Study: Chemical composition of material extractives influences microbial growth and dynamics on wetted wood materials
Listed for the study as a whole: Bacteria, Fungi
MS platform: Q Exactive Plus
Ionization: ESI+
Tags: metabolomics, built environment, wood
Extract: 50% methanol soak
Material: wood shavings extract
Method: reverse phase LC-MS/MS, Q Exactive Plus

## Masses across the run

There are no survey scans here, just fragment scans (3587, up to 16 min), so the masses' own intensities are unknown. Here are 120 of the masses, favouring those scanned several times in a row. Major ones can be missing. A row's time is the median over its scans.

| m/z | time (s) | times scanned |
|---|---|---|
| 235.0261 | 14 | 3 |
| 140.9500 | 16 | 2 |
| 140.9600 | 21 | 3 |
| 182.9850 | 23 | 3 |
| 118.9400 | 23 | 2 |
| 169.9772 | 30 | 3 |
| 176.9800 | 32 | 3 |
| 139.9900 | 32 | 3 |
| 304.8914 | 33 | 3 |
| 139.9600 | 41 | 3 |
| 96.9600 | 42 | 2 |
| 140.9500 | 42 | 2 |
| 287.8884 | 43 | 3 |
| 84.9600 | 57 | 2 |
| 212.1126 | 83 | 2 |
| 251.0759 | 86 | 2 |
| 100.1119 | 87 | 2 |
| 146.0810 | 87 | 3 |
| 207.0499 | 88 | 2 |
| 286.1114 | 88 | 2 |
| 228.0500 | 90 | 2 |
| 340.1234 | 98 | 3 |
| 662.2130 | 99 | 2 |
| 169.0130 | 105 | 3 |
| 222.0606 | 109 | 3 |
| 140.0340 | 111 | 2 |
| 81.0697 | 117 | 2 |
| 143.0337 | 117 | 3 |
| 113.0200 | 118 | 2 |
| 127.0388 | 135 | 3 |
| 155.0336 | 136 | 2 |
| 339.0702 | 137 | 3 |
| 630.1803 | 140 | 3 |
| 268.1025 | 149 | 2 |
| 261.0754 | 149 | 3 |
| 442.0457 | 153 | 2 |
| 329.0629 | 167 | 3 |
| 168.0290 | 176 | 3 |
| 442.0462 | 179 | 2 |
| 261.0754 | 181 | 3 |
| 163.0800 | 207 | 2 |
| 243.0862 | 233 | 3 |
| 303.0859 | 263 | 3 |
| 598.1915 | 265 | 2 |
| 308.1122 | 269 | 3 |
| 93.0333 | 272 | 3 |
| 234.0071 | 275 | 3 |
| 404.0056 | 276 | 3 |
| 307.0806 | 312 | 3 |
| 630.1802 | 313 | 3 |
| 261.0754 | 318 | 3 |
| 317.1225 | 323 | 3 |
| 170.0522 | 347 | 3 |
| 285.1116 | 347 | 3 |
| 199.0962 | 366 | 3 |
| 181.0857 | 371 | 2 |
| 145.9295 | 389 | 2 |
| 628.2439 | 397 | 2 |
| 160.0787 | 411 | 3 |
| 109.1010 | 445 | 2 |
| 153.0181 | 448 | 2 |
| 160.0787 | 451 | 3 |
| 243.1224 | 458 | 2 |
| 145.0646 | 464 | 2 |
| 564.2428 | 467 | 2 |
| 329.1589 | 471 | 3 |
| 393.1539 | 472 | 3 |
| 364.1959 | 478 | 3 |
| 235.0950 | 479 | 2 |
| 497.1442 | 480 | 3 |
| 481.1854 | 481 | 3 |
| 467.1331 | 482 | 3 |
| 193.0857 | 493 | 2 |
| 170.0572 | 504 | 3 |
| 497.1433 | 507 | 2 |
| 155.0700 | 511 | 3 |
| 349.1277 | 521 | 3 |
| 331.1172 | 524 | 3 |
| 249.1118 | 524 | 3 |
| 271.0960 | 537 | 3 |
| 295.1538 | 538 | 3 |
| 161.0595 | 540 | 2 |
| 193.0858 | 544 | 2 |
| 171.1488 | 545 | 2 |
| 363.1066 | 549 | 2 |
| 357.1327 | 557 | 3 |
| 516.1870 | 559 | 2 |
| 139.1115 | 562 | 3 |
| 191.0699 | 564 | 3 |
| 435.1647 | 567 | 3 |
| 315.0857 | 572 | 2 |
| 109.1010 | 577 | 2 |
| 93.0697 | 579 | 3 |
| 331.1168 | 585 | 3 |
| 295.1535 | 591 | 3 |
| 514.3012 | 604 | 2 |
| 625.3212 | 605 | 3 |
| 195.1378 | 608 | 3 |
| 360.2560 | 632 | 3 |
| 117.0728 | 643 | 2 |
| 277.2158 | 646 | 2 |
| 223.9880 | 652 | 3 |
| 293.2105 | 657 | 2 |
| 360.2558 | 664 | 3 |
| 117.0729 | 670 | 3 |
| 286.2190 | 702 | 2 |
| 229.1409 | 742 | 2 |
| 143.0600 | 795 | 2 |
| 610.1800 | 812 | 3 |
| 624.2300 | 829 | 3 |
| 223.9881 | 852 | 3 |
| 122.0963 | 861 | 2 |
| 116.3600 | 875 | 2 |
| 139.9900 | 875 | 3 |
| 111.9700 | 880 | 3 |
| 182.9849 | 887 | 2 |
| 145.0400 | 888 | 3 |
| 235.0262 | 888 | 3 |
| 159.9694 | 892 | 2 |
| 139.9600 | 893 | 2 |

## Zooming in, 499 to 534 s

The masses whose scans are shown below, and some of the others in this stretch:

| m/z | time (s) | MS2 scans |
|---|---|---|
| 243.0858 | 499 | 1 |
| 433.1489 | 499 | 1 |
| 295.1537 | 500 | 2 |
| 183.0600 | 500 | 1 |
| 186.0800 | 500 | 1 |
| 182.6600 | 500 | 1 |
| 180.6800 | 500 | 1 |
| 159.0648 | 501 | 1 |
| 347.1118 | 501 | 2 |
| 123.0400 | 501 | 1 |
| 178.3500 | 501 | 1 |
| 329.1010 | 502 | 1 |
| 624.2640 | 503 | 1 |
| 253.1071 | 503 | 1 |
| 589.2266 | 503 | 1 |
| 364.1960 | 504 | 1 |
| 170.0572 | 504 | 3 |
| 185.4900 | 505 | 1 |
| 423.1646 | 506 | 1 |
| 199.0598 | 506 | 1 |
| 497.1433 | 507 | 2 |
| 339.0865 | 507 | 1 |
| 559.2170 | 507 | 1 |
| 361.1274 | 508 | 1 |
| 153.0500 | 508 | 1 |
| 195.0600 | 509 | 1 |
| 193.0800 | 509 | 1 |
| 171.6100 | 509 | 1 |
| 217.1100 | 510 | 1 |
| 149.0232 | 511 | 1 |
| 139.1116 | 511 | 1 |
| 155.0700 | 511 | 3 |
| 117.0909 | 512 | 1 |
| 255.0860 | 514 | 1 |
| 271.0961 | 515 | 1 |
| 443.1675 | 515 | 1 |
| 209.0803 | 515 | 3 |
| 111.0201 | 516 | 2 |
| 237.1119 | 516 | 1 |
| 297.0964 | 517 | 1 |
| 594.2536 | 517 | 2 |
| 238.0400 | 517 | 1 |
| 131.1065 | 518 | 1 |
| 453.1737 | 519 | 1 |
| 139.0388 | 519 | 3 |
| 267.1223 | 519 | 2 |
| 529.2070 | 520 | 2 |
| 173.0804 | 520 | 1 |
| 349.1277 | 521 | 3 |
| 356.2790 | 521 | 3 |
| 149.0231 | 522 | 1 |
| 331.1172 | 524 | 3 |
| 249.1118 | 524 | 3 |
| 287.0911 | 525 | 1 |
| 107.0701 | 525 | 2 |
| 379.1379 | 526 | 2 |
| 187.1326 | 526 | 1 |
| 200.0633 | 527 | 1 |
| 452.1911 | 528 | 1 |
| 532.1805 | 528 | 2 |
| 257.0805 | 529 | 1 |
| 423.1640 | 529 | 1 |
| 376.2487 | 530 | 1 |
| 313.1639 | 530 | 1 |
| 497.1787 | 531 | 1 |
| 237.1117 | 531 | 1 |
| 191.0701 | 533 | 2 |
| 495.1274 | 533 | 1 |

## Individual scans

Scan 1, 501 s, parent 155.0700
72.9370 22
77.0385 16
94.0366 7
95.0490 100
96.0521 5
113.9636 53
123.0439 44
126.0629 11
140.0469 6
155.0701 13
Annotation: Fragments: 123.0439 C7H7O2+, 95.0490 C6H7O+, 77.0385 C6H5+. Composition C8H11O3+; not identified further. Confidence 1.00.

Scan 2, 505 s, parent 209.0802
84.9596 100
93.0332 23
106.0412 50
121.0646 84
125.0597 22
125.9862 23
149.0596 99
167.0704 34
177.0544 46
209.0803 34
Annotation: Losses from the precursor: CH4O to 177.0544, C2H2O to 167.0704, C2H4O2 to 149.0596. Small ions: 167.0704 C9H11O3+, 125.0597 C7H9O2+, 121.0646 C8H9O+, 93.0332 C6H5O+.

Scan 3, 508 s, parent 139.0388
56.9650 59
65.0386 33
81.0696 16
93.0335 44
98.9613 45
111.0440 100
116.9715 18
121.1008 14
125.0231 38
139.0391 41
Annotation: Fragment formulas: 111.0440 C6H7O2+, 93.0335 C6H5O+. Tentatively 3,4-Dihydroxybenzaldehyde, O=Cc1ccc(O)c(O)c1 (C7H6O3, [M+H]+). Confidence 0.59.
Candidates for C7H6O3 [M+H]+, with the chance of each: 3,4-Dihydroxybenzaldehyde, O=Cc1ccc(O)c(O)c1: 0.59 | 2,3-Dihydroxybenzaldehyde, O=Cc1cccc(O)c1O: 0.06 | 2,5-Dihydroxybenzaldehyde, O=Cc1cc(O)ccc1O: 0.04 | something else: 0.31

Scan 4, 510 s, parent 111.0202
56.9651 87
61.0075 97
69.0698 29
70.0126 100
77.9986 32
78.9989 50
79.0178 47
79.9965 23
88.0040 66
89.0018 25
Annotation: Unassigned.

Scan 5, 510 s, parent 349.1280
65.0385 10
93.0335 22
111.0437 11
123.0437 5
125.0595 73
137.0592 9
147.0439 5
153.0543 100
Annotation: Assigned ions: 153.0543 C8H9O3+, 125.0595 C7H9O2+, 93.0335 C6H5O+. Best ion formula, uncertain: C18H21O7+. Confidence 0.86.

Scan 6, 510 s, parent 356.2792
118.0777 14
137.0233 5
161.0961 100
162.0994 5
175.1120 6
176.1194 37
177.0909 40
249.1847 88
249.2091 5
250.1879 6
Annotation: Fragments: 177.0909 C11H13O2+, 175.1120 C12H15O+, 161.0961 C11H13O+, 137.0233 C7H5O3+. Tentatively 1,4-bis(2-tert-butylperoxypropan-2-yl)benzene, CC(C)(C)OOC(C)(C)c1ccc(C(C)(C)OOC(C)(C)C)cc1 (C20H34O4, [M+NH4]+). Confidence 0.56.
Candidates for C20H34O4 [M+NH4]+, with the chance of each: 1,4-bis(2-tert-butylperoxypropan-2-yl)benzene, CC(C)(C)OOC(C)(C)c1ccc(C(C)(C)OOC(C)(C)C)cc1: 0.56 | something else: 0.44

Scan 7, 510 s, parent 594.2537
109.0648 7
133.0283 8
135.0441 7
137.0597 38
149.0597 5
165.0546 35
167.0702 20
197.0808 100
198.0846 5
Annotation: Peaks explained: 197.0808 C10H13O4+, 167.0702 C9H11O3+, 165.0546 C9H9O3+, 137.0597 C8H9O2+. Likely formula C29H36O12 ([M+NH4]+, ion C29H40NO12+). Confidence 0.99. Class: Dibenzylbutane lignans.

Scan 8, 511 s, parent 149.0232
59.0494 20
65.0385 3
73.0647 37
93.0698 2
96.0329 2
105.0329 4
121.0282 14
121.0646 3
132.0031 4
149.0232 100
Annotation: Best ion formula, uncertain: C8H5O3+. This scan alone may not settle the call.

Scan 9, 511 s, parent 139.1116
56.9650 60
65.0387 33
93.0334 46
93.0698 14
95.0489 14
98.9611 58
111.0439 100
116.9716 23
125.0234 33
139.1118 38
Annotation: Composition C9H15O+; not identified further. Some main peaks are unassigned, so the spectrum may be mixed.

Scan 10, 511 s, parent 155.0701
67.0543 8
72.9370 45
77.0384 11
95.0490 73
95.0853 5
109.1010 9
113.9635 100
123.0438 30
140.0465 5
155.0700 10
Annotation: Assigned ions: 123.0438 C7H7O2+, 95.0490 C6H7O+, 77.0384 C6H5+. Composition C8H11O3+; not identified further. Possibly formed in the source. Some main peaks are unassigned, so the spectrum may be mixed.

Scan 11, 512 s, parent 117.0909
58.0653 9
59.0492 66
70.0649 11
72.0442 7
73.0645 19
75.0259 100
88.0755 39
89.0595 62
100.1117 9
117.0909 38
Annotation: Possibly a dimer of the ion at 59.0492. Losses from the precursor: C2H4 to 89.0595. Small ions: 89.0595 C4H9O2+, 88.0755 C4H10NO+, 73.0645 C4H9O+, 70.0649 C4H8N+, 59.0492 C3H7O+.

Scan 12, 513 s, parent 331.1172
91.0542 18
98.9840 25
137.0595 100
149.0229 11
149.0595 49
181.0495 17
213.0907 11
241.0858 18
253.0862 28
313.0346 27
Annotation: Likely formula C18H18O6 ([M+H]+, ion C18H19O6+). Confidence 0.86.

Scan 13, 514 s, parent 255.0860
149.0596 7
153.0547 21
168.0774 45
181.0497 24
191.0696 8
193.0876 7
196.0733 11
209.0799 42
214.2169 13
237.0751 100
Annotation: Likely formula C12H14O6 ([M+H]+, ion C12H15O6+). Confidence 0.96.

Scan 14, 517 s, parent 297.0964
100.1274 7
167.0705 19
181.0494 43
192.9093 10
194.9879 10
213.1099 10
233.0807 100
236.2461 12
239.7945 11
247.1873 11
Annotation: Likely formula C14H16O7 ([M+H]+, ion C14H17O7+). This scan alone may not settle the call. Confidence 0.89.

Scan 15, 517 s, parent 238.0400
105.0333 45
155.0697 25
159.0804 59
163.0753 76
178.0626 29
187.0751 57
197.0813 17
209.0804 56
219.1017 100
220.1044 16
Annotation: No confident match or formula.

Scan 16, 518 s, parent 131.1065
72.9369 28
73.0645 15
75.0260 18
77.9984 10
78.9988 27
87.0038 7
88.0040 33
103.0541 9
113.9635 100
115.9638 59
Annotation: Best ion formula, uncertain: C7H15O2+. This scan alone may not settle the call. Some main peaks are unassigned, so the spectrum may be mixed.

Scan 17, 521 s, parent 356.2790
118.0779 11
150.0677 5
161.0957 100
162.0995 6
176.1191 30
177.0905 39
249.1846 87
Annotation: Assigned ions: 177.0905 C11H13O2+, 161.0957 C11H13O+. Tentatively 1,4-bis(2-tert-butylperoxypropan-2-yl)benzene, CC(C)(C)OOC(C)(C)c1ccc(C(C)(C)OOC(C)(C)C)cc1 (C20H34O4, [M+NH4]+). Confidence 0.57.
Candidates for C20H34O4 [M+NH4]+, with the chance of each: 1,4-bis(2-tert-butylperoxypropan-2-yl)benzene, CC(C)(C)OOC(C)(C)c1ccc(C(C)(C)OOC(C)(C)C)cc1: 0.57 | something else: 0.43

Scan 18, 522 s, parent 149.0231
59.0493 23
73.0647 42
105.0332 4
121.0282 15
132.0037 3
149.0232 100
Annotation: Best ion formula, uncertain: C8H5O3+. This scan alone may not settle the call.

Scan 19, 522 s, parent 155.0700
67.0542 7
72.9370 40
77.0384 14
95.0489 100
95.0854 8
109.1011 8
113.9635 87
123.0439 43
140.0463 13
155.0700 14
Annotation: Composition C8H11O3+; not identified further. Possibly formed in the source. Confidence 1.00.

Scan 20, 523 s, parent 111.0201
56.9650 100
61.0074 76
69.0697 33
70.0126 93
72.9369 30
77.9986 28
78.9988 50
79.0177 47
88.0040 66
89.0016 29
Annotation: Unassigned.

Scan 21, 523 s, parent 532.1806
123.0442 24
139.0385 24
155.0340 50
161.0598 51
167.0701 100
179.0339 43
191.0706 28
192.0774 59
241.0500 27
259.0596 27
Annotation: Peaks explained: 167.0701 C9H11O3+, 161.0598 C10H9O2+. Likely formula C26H26O11 ([M+NH4]+, ion C26H30NO11+). Confidence 0.73.
Candidates for C26H26O11 [M+NH4]+, with the chance of each: Cc1ccc(C=CC(=O)OC2CC(O)(C(=O)O)CC(OC(=O)C=Cc3ccc(O)c(O)c3)C2O)cc1O: 0.06 | Cc1ccc(C=CC(=O)OC2C(O)CC(O)(C(=O)O)CC2OC(=O)C=Cc2ccc(O)c(O)c2)cc1O: 0.05 | Cc1cc(C=CC(=O)OC2(C(=O)O)CC(O)C(O)C(OC(=O)C=Cc3ccc(O)c(O)c3)C2)ccc1O: 0.04 | something else: 0.85

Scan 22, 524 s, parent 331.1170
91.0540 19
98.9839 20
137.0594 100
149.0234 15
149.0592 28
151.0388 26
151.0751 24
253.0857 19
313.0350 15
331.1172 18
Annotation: Peaks explained: 253.0857 C16H13O3+, 151.0751 C9H11O2+, 151.0388 C8H7O3+, 149.0592 C9H9O2+, 137.0594 C8H9O2+, 91.0540 C7H7+. Likely formula C18H18O6 ([M+H]+, ion C18H19O6+). Confidence 0.86.

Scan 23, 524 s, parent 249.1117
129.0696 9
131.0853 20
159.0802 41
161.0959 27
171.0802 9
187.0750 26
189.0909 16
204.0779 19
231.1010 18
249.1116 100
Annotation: Assigned product ions: 161.0959 C11H13O+, 159.0802 C11H11O+. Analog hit: 1-[3-hydroxy-2-(2-hydroxypropan-2-yl)-2,3-dihydro-1-benzofuran-5-yl]ethanone | CC(=O)c1ccc2c(c1)C(O)C(C(C)(C)O)O2 | [M+H-H2O]+ | delta +30.0106 | +CH2O. That gives C14H17O4+. The link is tentative.

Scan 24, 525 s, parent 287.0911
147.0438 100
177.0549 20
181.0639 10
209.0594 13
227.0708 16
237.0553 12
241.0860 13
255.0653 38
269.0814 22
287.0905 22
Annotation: Fragment formulas: 269.0814 C16H13O4+, 255.0653 C15H11O4+, 241.0860 C15H13O3+, 227.0708 C14H11O3+, 177.0549 C10H9O3+, 147.0438 C9H7O2+. Composition C16H15O5+; not identified further. Confidence 1.00.
Candidates for C16H14O5 [M+H]+, with the chance of each: Melilitocarpan B, COc1ccc2c(c1O)OCC1c3ccc(O)cc3OC21: 0.10 | something else: 0.90

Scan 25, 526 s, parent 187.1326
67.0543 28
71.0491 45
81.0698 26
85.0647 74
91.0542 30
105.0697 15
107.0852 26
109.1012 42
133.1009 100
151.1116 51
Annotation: Fragment formulas: 151.1116 C10H15O+, 133.1009 C10H13+, 85.0647 C5H9O+, 71.0491 C4H7O+. Composition C10H19O3+; not identified further. Confidence 0.94.

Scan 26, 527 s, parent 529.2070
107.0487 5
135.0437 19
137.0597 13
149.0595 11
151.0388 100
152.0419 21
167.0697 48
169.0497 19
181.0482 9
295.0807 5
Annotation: Fragments: 169.0497 C8H9O4+, 167.0697 C9H11O3+, 151.0388 C8H7O3+, 135.0437 C8H7O2+. Best ion formula, uncertain: C28H33O10+. Confidence 0.60.

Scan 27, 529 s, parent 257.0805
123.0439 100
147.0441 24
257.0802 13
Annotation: Assigned product ions: 147.0441 C9H7O2+, 123.0439 C7H7O2+. Likely formula C15H12O4 ([M+H]+, ion C15H13O4+). Confidence 0.87.

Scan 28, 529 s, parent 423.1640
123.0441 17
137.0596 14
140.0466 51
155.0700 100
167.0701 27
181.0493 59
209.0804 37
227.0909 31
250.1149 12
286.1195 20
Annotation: Fragment formulas: 209.0804 C11H13O4+, 181.0493 C9H9O4+, 155.0700 C8H11O3+. Likely formula C21H26O9 ([M+H]+, ion C21H27O9+). Confidence 0.83.
Candidates for C21H26O9 [M+H]+, with the chance of each: COc1cc(C(O)C(CO)Oc2c(OC)cc(C(=O)CCO)cc2OC)ccc1O: 0.34 | something else: 0.66

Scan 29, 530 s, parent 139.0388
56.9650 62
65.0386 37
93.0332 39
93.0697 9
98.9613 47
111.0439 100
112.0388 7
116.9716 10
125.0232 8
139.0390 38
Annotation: Peaks explained: 111.0439 C6H7O2+, 93.0332 C6H5O+, 65.0386 C5H5+. Tentatively 3,4-Dihydroxybenzaldehyde, O=Cc1ccc(O)c(O)c1 (C7H6O3, [M+H]+). Confidence 0.60.
Candidates for C7H6O3 [M+H]+, with the chance of each: 3,4-Dihydroxybenzaldehyde, O=Cc1ccc(O)c(O)c1: 0.60 | 2,3-Dihydroxybenzaldehyde, O=Cc1cccc(O)c1O: 0.06 | 2,5-Dihydroxybenzaldehyde, O=Cc1cc(O)ccc1O: 0.04 | something else: 0.30

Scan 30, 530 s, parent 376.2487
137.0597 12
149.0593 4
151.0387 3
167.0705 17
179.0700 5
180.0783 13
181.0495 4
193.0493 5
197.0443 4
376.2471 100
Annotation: Tentative formulas, best first: C22H34NO4+, score 0.56. If C22H34NO4+: fragments: 193.0493 C10H9O4+, 181.0495 C9H9O4+, 179.0700 C10H11O3+, 167.0705 C9H11O3+, 149.0593 C9H9O2+, 137.0597 C8H9O2+.

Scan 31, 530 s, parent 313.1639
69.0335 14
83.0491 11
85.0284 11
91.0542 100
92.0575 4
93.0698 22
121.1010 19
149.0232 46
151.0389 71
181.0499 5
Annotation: Fragment formulas: 151.0389 C8H7O3+, 149.0232 C8H5O3+, 121.1010 C9H13+, 93.0698 C7H9+, 91.0542 C7H7+, 69.0335 C4H5O+. Likely formula C16H24O6 ([M+H]+, ion C16H25O6+). Confidence 0.85.

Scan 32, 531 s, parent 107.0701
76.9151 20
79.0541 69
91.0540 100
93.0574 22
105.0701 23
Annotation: Composition C4H11O3+; not identified further. This scan alone may not settle the call. Some main peaks are unassigned, so the spectrum may be mixed.

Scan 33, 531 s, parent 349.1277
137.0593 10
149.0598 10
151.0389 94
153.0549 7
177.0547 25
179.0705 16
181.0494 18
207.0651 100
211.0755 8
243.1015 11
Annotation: Fragment formulas: 207.0651 C11H11O4+, 181.0494 C9H9O4+, 177.0547 C10H9O3+, 151.0389 C8H7O3+. Composition C18H21O7+; not identified further. Confidence 1.00.

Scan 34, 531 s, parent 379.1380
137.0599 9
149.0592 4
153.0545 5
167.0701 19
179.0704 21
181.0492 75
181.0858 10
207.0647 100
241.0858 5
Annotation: Assigned ions: 207.0647 C11H11O4+, 181.0492 C9H9O4+, 179.0704 C10H11O3+. Likely formula C19H22O8 ([M+H]+, ion C19H23O8+). Confidence 0.94.
Candidates for C19H22O8 [M+H]+, with the chance of each: COc1cc(C(=O)C(CO)c2cc(OC)c(O)c(OC)c2)cc(OC)c1O: 0.18 | COc1cc(C(=O)C(CO)Oc2c(OC)cccc2OC)cc(OC)c1O: 0.07 | something else: 0.75

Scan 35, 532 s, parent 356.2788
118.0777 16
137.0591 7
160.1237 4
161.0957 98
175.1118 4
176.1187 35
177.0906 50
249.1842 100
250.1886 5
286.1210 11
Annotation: Peaks explained: 177.0906 C11H13O2+, 161.0957 C11H13O+. Best ion formula, uncertain: C20H38NO4+. Confidence 0.78.

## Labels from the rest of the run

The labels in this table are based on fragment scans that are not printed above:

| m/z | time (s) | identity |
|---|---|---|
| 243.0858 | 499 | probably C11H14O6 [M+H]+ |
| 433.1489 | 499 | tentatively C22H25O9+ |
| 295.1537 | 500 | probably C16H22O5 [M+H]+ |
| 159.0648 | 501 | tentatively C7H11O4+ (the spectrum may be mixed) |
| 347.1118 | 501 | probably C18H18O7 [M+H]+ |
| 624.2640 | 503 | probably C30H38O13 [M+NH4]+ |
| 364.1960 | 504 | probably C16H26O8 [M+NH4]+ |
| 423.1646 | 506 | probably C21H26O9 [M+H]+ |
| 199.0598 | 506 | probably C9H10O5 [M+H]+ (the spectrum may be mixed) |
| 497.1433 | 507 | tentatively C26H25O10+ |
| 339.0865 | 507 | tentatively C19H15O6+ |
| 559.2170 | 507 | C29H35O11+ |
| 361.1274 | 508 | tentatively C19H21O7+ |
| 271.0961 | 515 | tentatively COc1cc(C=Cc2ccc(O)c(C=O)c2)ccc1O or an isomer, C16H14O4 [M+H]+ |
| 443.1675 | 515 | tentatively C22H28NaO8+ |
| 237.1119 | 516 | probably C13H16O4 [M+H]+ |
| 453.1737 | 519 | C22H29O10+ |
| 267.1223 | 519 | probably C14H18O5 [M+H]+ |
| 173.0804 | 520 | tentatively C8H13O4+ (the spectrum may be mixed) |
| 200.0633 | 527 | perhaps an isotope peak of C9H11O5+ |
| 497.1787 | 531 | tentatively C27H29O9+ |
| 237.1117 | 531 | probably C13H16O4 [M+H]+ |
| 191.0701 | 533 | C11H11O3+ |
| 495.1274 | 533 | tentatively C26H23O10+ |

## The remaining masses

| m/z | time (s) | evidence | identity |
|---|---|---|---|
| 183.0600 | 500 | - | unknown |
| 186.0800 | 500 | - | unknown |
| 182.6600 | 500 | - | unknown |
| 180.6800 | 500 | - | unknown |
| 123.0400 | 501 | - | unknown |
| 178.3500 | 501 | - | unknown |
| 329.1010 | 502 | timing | probably [M+H-H2O]+ of the molecule that gives 347.1118 (C18H18O7) |
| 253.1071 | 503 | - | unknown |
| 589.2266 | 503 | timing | probably [M+H-H2O]+ of the molecule that gives 624.2640 (C30H38O13) |
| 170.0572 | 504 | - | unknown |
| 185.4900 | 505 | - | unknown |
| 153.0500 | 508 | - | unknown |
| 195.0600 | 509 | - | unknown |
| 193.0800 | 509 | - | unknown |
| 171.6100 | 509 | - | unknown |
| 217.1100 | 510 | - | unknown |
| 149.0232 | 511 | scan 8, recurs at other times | tentatively C8H5O3+ (perhaps background, or a peak's tail) |
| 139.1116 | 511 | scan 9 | probably C9H15O+ (the spectrum may be mixed) |
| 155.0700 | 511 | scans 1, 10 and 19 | C8H11O3+ |
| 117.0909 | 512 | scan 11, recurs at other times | unknown (perhaps background, or a peak's tail) |
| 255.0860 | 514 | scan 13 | probably C12H14O6 [M+H]+ |
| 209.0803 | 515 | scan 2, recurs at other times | unknown (perhaps background, or a peak's tail) |
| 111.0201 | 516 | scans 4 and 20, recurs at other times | unknown (perhaps background, or a peak's tail) |
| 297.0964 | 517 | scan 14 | probably C14H16O7 [M+H]+ |
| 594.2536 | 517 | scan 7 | probably C29H36O12 [M+NH4]+ |
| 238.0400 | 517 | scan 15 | unknown |
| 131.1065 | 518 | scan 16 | tentatively C7H15O2+ (the spectrum may be mixed) |
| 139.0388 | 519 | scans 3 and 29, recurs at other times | tentatively 3,4-Dihydroxybenzaldehyde, C7H6O3 [M+H]+ (perhaps background, or a peak's tail) |
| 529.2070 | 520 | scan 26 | tentatively C28H33O10+ |
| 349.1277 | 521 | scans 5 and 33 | tentatively C18H21O7+ |
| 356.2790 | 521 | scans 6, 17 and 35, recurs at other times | tentatively 1,4-bis(2-tert-butylperoxypropan-2-yl)benzene, C20H34O4 [M+NH4]+, usually a lab contaminant (perhaps background, or a peak's tail) |
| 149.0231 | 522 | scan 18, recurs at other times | tentatively C8H5O3+ (perhaps background, or a peak's tail) |
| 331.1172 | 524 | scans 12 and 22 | probably C18H18O6 [M+H]+ |
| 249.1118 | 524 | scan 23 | C14H17O4+ |
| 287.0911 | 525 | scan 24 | C16H15O5+ |
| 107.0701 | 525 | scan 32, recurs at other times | probably C4H11O3+ (the spectrum may be mixed) (perhaps background, or a peak's tail) |
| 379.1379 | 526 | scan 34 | probably C19H22O8 [M+H]+ |
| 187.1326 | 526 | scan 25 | C10H19O3+ |
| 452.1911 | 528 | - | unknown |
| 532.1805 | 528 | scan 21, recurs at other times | probably C26H26O11 [M+NH4]+ (perhaps background, or a peak's tail) |
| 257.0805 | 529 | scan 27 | probably C15H12O4 [M+H]+ |
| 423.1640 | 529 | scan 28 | probably C21H26O9 [M+H]+ |
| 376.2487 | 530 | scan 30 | unknown |
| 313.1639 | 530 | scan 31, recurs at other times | probably C16H24O6 [M+H]+ (perhaps background, or a peak's tail) |

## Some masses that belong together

- At 501 s, 2 masses probably come from one molecule, C18H18O7: 347.1118 [M+H]+ and 329.1010 [M+H-H2O]+.
- At 503 s, 2 masses probably come from one molecule, C30H38O13: 624.2640 [M+NH4]+ and 589.2266 [M+H-H2O]+.